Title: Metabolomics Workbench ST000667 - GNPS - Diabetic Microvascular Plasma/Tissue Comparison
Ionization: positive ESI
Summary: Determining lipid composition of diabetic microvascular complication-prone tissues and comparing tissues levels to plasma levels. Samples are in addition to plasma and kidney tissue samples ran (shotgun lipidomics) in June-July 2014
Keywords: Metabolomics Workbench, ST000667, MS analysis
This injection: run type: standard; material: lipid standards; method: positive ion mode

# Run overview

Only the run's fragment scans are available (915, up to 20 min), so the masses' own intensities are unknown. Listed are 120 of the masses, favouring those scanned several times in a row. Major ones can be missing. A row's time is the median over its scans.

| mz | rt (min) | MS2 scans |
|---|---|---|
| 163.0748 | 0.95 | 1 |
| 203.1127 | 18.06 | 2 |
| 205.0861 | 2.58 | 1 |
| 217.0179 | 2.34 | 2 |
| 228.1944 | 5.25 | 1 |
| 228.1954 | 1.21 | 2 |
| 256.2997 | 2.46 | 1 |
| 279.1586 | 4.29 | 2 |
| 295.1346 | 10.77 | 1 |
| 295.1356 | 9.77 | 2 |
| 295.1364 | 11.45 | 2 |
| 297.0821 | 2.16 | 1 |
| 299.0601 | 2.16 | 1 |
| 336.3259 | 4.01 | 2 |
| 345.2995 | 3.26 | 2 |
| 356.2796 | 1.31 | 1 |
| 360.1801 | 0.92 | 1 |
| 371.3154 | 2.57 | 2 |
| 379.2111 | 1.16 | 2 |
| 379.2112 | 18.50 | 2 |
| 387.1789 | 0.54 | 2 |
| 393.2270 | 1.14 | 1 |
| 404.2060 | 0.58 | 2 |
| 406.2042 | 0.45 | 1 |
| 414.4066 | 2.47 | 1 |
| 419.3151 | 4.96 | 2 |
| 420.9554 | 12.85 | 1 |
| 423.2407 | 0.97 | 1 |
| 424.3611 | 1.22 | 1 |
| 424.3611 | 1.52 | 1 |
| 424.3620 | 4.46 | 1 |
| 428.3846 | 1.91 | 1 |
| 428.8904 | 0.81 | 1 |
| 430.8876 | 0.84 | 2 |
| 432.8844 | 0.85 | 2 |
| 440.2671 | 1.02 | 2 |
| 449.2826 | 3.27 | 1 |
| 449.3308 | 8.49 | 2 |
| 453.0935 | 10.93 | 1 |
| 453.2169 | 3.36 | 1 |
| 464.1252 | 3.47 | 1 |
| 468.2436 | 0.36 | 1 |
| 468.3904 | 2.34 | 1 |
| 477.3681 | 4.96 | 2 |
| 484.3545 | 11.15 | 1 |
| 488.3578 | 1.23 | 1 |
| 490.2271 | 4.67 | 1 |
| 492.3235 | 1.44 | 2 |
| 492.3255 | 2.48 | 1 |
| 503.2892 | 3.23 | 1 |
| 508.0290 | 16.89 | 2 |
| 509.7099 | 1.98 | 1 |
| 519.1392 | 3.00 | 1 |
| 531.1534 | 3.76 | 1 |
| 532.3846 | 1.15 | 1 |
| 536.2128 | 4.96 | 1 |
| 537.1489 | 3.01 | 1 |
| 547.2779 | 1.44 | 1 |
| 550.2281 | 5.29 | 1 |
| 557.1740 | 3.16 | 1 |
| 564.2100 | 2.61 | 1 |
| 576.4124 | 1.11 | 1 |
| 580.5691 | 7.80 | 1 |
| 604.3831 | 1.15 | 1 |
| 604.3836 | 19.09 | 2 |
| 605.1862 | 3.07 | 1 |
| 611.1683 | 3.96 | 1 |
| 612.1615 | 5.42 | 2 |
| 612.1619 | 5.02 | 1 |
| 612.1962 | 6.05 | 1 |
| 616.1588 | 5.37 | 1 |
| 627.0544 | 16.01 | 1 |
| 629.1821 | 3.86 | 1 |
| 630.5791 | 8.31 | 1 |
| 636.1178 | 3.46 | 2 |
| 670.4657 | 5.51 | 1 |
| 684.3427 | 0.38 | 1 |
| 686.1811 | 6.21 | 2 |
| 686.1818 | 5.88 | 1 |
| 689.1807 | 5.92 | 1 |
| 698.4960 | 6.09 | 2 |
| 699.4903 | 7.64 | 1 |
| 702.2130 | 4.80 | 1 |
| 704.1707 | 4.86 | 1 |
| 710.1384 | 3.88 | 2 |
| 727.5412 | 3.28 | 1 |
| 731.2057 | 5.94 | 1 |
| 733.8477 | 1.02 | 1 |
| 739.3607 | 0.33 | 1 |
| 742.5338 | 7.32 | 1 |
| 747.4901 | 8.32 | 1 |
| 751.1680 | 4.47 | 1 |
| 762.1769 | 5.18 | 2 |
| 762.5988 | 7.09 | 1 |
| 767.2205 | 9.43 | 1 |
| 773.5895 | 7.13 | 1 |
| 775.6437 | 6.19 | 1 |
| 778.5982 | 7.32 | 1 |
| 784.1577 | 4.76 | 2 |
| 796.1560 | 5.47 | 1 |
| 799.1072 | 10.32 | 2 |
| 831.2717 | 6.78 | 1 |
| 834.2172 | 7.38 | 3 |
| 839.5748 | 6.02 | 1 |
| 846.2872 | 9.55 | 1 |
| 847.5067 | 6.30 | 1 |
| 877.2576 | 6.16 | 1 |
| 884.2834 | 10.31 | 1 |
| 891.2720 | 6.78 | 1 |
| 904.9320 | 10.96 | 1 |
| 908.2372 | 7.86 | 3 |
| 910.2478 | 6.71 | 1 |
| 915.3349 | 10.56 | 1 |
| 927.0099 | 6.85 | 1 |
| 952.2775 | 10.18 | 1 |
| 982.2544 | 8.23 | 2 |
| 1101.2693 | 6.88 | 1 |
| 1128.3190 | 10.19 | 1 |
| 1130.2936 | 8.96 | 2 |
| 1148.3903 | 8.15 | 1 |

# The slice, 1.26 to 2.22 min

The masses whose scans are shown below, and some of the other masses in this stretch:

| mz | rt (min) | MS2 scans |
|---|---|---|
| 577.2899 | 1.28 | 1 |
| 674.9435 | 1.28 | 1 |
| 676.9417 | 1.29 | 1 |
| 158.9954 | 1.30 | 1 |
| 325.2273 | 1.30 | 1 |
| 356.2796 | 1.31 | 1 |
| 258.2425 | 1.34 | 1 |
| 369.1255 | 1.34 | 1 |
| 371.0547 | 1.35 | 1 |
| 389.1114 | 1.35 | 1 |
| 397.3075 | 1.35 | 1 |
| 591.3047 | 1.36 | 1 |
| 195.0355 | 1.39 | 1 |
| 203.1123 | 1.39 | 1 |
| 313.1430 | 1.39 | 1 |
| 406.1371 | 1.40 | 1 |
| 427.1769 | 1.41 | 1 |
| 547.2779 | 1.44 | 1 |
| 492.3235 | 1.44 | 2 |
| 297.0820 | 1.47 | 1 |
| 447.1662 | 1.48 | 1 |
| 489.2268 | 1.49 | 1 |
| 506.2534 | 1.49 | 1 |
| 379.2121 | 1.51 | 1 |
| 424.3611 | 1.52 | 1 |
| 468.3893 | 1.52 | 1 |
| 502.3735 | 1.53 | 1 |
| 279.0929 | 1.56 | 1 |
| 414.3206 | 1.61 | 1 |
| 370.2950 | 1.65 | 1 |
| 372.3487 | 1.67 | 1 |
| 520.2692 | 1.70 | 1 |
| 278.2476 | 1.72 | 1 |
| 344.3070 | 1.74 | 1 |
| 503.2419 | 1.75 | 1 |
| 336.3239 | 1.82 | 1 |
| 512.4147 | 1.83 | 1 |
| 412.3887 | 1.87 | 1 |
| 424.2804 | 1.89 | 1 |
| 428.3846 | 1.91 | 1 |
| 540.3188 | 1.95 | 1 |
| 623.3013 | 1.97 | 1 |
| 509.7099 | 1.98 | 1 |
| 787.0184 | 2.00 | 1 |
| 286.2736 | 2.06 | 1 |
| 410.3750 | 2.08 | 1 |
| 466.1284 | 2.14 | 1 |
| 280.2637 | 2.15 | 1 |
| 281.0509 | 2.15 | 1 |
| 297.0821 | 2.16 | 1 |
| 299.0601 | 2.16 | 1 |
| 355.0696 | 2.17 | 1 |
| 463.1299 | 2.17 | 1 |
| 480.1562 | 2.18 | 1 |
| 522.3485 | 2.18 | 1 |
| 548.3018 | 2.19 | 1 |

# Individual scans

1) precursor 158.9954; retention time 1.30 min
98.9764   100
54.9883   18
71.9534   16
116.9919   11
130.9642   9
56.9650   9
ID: Likely inorganic or metal-containing ion. Estimated probability 0.80.

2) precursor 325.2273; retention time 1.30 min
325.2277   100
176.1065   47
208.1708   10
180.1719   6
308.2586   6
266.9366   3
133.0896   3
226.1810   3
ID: Ranked ion formulas (unconfirmed): C21H29N2O+ 0.43.

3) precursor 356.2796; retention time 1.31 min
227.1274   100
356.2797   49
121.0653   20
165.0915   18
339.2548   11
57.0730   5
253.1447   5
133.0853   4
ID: The ion is C20H38NO4+. Estimated probability 1.00.
Peak assignments: 121.0653: C8H9O+; 165.0915: C10H13O2+; 227.1274: C12H19O4+; 339.2548: C20H35O4+; 356.2797: C20H38NO4+ precursor

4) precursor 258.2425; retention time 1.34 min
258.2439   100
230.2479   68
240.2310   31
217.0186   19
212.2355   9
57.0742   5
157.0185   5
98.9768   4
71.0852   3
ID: Ion C15H32NO2+, likely [M+H]+ of C15H31NO2; structure open. Estimated probability 0.95.
Peak assignments: 71.0852: C5H11+; 212.2355: C14H30N+; 230.2479: C14H32NO+; 240.2310: C15H30NO+; 258.2439: C15H32NO2+ precursor

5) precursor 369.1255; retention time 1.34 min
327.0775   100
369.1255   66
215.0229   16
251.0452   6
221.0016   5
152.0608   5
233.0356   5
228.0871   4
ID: Tentatively diphenyl (4-propan-2-ylphenyl) phosphate, CC(C)c1ccc(OP(=O)(Oc2ccccc2)Oc2ccccc2)cc1 or a related isomer (C21H21O4P, [M+H]+). Estimated probability 0.50. Class: Organic phosphoric acids and derivatives.
Peak assignments: 233.0356: C12H10O3P+; 251.0452: C12H12O4P+; 327.0775: C18H16O4P+; 369.1255: C21H22O4P+ precursor

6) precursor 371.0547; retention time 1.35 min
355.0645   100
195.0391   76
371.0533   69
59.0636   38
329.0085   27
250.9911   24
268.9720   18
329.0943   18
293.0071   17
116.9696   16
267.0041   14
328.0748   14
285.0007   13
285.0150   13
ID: Likely metal adduct ion. This scan alone may not settle the call. Estimated probability 0.60.

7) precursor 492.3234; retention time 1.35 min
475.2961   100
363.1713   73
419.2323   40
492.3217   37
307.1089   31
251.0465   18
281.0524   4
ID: Ion C28H47NO4P+, likely [M+NH4]+ of C28H43O4P; structure open. Estimated probability 0.94. Class: Organic phosphoric acids and derivatives.
Peak assignments: 307.1089: C16H20O4P+; 363.1713: C20H28O4P+; 419.2323: C24H36O4P+; 475.2961: C28H44O4P+; 492.3217: C28H47NO4P+ precursor
Chance of each structure for C28H43O4P [M+NH4]+: bis(2,4-ditert-butylphenyl) hydrogen phosphate, CC(C)(C)c1ccc(OP(=O)(O)Oc2ccc(C(C)(C)C)cc2C(C)(C)C)c(C(C)(C)C)c1, p=43%; not listed, p=57%

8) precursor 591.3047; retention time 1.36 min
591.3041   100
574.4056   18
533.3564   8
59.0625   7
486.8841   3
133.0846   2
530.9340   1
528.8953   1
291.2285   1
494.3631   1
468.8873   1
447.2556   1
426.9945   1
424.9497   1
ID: Ion formula probably C30H49NaO8P+. This ion alone may not settle the call.

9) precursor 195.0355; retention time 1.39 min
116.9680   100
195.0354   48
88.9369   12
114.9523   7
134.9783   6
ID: Likely inorganic or metal-containing ion. Estimated probability 0.80.

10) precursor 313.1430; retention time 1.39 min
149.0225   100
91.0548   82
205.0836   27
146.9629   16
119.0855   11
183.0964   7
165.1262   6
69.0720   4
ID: [M+H]+ of C19H20O4; probably Benzyl butyl phthalate, CCCCOC(=O)c1ccccc1C(=O)OCc1ccccc1 or a near isomer. Estimated probability 0.80. Class: Benzene and substituted derivatives.
Peak assignments: 91.0548: C7H7+; 119.0855: C9H11+; 149.0225: C8H5O3+; 165.1262: C11H17O+
Chance of each structure for C19H20O4 [M+H]+: Benzyl butyl phthalate, CCCCOC(=O)c1ccccc1C(=O)OCc1ccccc1, p=44%; not listed, p=56%

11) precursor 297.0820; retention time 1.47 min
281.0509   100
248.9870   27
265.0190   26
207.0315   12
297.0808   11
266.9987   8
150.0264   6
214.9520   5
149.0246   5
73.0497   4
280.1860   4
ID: Likely siloxane background ion. Estimated probability 0.95.

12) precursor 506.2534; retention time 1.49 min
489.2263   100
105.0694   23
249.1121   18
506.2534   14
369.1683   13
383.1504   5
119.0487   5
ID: Ion formula probably C30H36NO6+. Estimated probability 0.57.
Peak assignments: 105.0694: C8H9+; 119.0487: C8H7O+; 249.1121: C14H17O4+; 369.1683: C22H25O5+; 383.1504: C22H23O6+; 489.2263: C30H33O6+; 506.2534: C30H36NO6+ precursor

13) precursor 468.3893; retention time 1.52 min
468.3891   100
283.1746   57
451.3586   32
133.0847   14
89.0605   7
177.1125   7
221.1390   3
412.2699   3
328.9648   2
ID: Ion C24H54NO7+, likely [M+NH4]+ of C24H50O7; structure open. Estimated probability 0.98. Class: Organooxygen compounds.
Peak assignments: 283.1746: C12H27O7+; 451.3586: C24H51O7+; 468.3891: C24H54NO7+ precursor
Chance of each structure for C24H50O7 [M+NH4]+: Hexaethylene glycol monododecyl ether, CCCCCCCCCCCCOCCOCCOCCOCCOCCOCCO, p=45%; CCCCCCCCCCC(C)OCCOCCOCCOCCOCCOCCO (in silico), p=4%; CCCCCCCC(CCCC)OCCOCCOCCOCCOCCOCCO, p=3%; not listed, p=48%

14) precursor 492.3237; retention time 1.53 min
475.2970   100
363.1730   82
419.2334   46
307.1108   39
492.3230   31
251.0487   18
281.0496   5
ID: Ion C28H47NO4P+, likely [M+NH4]+ of C28H43O4P; structure open. Estimated probability 0.94. Class: Organic phosphoric acids and derivatives.
Peak assignments: 307.1108: C16H20O4P+; 363.1730: C20H28O4P+; 419.2334: C24H36O4P+; 475.2970: C28H44O4P+; 492.3230: C28H47NO4P+ precursor
Chance of each structure for C28H43O4P [M+NH4]+: bis(2,4-ditert-butylphenyl) hydrogen phosphate, CC(C)(C)c1ccc(OP(=O)(O)Oc2ccc(C(C)(C)C)cc2C(C)(C)C)c(C(C)(C)C)c1, p=42%; not listed, p=58%

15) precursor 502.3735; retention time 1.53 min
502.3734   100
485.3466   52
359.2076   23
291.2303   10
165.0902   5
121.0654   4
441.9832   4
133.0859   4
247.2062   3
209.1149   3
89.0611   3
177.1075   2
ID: Ion C27H52NO7+, likely [M+NH4]+ of C27H48O7; structure open. Estimated probability 0.90. Class: Benzene and substituted derivatives.
Peak assignments: 121.0654: C8H9O+; 165.0902: C10H13O2+; 247.2062: C17H27O+; 359.2076: C18H31O7+; 485.3466: C27H49O7+; 502.3734: C27H52NO7+ precursor
Chance of each structure for C27H48O7 [M+NH4]+: CCCCCCC(C)(C)c1ccc(OCCOCCOCCOCCOCCOCCO)cc1, p=13%; CCCCCCCCCc1ccc(OCCOCCOCCOCCOCCOCCO)cc1, p=12%; not listed, p=75%

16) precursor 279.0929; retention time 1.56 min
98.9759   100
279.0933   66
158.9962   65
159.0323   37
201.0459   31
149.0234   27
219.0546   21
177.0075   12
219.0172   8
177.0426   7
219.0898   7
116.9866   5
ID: The ion is C18H16OP+. Some main peaks are unassigned, so the spectrum may be mixed.

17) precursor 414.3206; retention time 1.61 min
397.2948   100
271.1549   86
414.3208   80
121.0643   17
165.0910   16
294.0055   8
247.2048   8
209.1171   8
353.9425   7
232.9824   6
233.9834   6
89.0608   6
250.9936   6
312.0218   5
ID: Tentatively CCCCCCC(C)(C)c1ccc(OCCOCCOCCOCCO)cc1 or a related isomer (C23H40O5, [M+NH4]+). Estimated probability 0.51.
Peak assignments: 121.0643: C8H9O+; 165.0910: C10H13O2+; 209.1171: C12H17O3+; 271.1549: C14H23O5+; 397.2948: C23H41O5+; 414.3208: C23H44NO5+ precursor
Chance of each structure for C23H40O5 [M+NH4]+: CCCCCCC(C)(C)c1ccc(OCCOCCOCCOCCO)cc1, p=43%; nonoxynol 4, CCCCCCCCCc1ccc(OCCOCCOCCOCCO)cc1, p=14%; CCCCCC(C)(CC)c1ccc(OCCOCCOCCOCCO)cc1, p=3%; not listed, p=40%

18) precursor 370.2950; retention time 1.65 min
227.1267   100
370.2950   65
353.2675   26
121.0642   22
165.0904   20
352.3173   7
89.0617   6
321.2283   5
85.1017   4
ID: Tentatively CCCCCCC(C)(C)c1ccc(OCCOCCOCCO)cc1 or a related isomer (C21H36O4, [M+NH4]+). Estimated probability 0.51.
Peak assignments: 85.1017: C6H13+; 121.0642: C8H9O+; 165.0904: C10H13O2+; 227.1267: C12H19O4+; 353.2675: C21H37O4+; 370.2950: C21H40NO4+ precursor
Chance of each structure for C21H36O4 [M+NH4]+: CCCCCCC(C)(C)c1ccc(OCCOCCOCCO)cc1, p=43%; 2-[2-[2-(4-nonylphenoxy)ethoxy]ethoxy]ethanol, CCCCCCCCCc1ccc(OCCOCCOCCO)cc1, p=3%; not listed, p=54%

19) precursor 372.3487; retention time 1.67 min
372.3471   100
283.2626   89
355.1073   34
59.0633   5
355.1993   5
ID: The ion is C22H46NO3+. Estimated probability 0.97.
Peak assignments: 283.2626: C18H35O2+; 372.3471: C22H46NO3+ precursor

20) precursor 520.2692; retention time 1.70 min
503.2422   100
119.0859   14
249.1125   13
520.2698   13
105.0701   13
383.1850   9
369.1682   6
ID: Ion formula probably C31H38NO6+. Estimated probability 0.58.
Peak assignments: 105.0701: C8H9+; 119.0859: C9H11+; 249.1125: C14H17O4+; 369.1682: C22H25O5+; 383.1850: C23H27O5+; 503.2422: C31H35O6+; 520.2698: C31H38NO6+ precursor

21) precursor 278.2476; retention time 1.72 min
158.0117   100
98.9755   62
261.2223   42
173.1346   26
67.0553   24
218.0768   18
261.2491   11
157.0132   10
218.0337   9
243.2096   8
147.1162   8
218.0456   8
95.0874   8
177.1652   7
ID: Precursor loses NH3 to 261.2223. Small ions: 147.1162 C11H15+, 67.0553 C5H7+.

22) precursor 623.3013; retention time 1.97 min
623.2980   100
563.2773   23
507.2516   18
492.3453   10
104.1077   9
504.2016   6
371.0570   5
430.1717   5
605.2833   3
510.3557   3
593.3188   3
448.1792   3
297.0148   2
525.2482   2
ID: Precursor loses C2H4O2 to 563.2773. Small ions: 104.1077 C5H14NO+. Commonly read as 104.1077 (choline), though other structures fit.

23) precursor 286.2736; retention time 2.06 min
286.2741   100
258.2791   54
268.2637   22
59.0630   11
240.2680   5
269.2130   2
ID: Ion C17H36NO2+, likely [M+H]+ of C17H35NO2; structure open. Estimated probability 0.93.
Peak assignments: 240.2680: C16H34N+; 258.2791: C16H36NO+; 268.2637: C17H34NO+; 286.2741: C17H36NO2+ precursor

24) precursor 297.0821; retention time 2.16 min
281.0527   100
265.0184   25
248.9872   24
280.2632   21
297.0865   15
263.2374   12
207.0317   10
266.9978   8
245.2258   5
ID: Likely siloxane background ion. Estimated probability 0.95.

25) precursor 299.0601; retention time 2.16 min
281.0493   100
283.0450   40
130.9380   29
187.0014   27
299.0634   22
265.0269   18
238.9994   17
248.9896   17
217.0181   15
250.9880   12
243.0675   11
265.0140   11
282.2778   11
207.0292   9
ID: Likely siloxane background ion. Estimated probability 0.95.

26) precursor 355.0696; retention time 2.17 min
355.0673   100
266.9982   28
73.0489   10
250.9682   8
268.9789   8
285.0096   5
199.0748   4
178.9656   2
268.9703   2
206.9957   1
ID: Likely siloxane background ion. Estimated probability 0.95.

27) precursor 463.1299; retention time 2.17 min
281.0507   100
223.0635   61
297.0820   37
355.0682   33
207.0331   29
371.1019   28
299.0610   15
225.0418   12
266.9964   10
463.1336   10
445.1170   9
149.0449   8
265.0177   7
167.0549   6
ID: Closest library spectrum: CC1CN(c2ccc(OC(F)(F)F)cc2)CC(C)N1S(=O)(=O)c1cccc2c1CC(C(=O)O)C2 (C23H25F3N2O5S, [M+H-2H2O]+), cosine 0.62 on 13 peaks; too weak to name it.

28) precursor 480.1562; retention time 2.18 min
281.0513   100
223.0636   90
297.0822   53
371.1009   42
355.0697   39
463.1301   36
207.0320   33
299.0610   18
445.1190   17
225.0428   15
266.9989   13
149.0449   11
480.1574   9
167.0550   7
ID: Precursor loses NH3 to 463.1301, H2O + NH3 to 445.1190.

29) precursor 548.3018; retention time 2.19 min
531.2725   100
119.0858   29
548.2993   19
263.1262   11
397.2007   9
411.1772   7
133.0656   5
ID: Ion C33H42NO6+, likely [M+NH4]+ of C33H38O6; structure open. Estimated probability 0.90.
Peak assignments: 119.0858: C9H11+; 133.0656: C9H9O+; 263.1262: C15H19O4+; 397.2007: C24H29O5+; 411.1772: C24H27O6+; 531.2725: C33H39O6+; 548.2993: C33H42NO6+ precursor

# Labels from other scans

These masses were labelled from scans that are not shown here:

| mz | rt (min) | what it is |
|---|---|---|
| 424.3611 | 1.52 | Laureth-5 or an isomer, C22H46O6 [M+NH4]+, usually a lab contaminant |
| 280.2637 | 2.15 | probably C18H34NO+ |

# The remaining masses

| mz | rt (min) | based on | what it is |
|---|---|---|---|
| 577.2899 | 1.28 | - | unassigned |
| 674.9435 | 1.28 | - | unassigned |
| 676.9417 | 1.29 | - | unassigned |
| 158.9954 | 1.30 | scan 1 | probably an inorganic or metal-containing ion |
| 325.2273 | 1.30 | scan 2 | unassigned |
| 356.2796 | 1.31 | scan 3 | C20H38NO4+, in a PEG-type series, so probably a contaminant |
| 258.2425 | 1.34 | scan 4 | probably C15H31NO2 [M+H]+ |
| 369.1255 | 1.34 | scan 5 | tentatively diphenyl (4-propan-2-ylphenyl) phosphate or an isomer, C21H21O4P [M+H]+, usually a lab contaminant |
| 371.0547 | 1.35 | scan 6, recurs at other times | probably a metal adduct ion (perhaps background, or a peak's tail) |
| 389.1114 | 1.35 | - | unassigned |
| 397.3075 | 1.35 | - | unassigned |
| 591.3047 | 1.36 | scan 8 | tentatively C30H49NaO8P+ |
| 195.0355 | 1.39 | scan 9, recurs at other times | probably an inorganic or metal-containing ion (perhaps background, or a peak's tail) |
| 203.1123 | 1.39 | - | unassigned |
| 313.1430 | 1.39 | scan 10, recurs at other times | likely Benzyl butyl phthalate or an isomer, C19H20O4 [M+H]+, usually a lab contaminant (perhaps background, or a peak's tail) |
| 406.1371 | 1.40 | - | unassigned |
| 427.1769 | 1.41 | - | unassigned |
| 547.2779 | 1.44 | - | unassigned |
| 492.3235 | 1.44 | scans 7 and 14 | probably C28H43O4P [M+NH4]+ |
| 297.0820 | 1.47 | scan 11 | probably a siloxane background ion |
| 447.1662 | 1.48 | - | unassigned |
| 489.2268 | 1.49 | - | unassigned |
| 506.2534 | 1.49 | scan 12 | tentatively C30H36NO6+ |
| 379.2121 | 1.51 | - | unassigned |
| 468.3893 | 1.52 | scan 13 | probably C24H50O7 [M+NH4]+ |
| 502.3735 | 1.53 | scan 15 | probably C27H48O7 [M+NH4]+ |
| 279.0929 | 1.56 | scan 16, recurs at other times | probably C18H16OP+ (the spectrum may be mixed) (perhaps background, or a peak's tail) |
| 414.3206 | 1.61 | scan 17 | tentatively CCCCCCC(C)(C)c1ccc(OCCOCCOCCOCCO)cc1 or an isomer, C23H40O5 [M+NH4]+, usually a lab contaminant |
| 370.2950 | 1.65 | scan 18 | tentatively CCCCCCC(C)(C)c1ccc(OCCOCCOCCO)cc1 or an isomer, C21H36O4 [M+NH4]+, usually a lab contaminant |
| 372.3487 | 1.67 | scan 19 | C22H46NO3+ |
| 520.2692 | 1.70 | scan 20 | tentatively C31H38NO6+ |
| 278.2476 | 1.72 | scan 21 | unassigned |
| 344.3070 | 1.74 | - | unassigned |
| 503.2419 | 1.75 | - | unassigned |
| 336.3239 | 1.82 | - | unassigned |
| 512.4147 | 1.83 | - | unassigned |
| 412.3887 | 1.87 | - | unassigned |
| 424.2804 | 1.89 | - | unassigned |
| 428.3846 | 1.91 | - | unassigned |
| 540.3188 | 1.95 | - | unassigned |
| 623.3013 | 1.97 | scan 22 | unassigned |
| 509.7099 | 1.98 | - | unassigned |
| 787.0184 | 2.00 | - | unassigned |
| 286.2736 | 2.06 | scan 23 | probably C17H35NO2 [M+H]+ |
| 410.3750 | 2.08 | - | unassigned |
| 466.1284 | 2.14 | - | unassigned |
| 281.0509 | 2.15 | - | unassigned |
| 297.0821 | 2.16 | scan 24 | probably a siloxane background ion |
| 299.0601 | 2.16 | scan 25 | probably a siloxane background ion |
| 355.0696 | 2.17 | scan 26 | probably a siloxane background ion |
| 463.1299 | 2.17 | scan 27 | unassigned |
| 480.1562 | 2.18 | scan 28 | unassigned |
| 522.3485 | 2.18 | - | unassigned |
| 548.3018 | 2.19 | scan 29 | probably C33H38O6 [M+NH4]+ |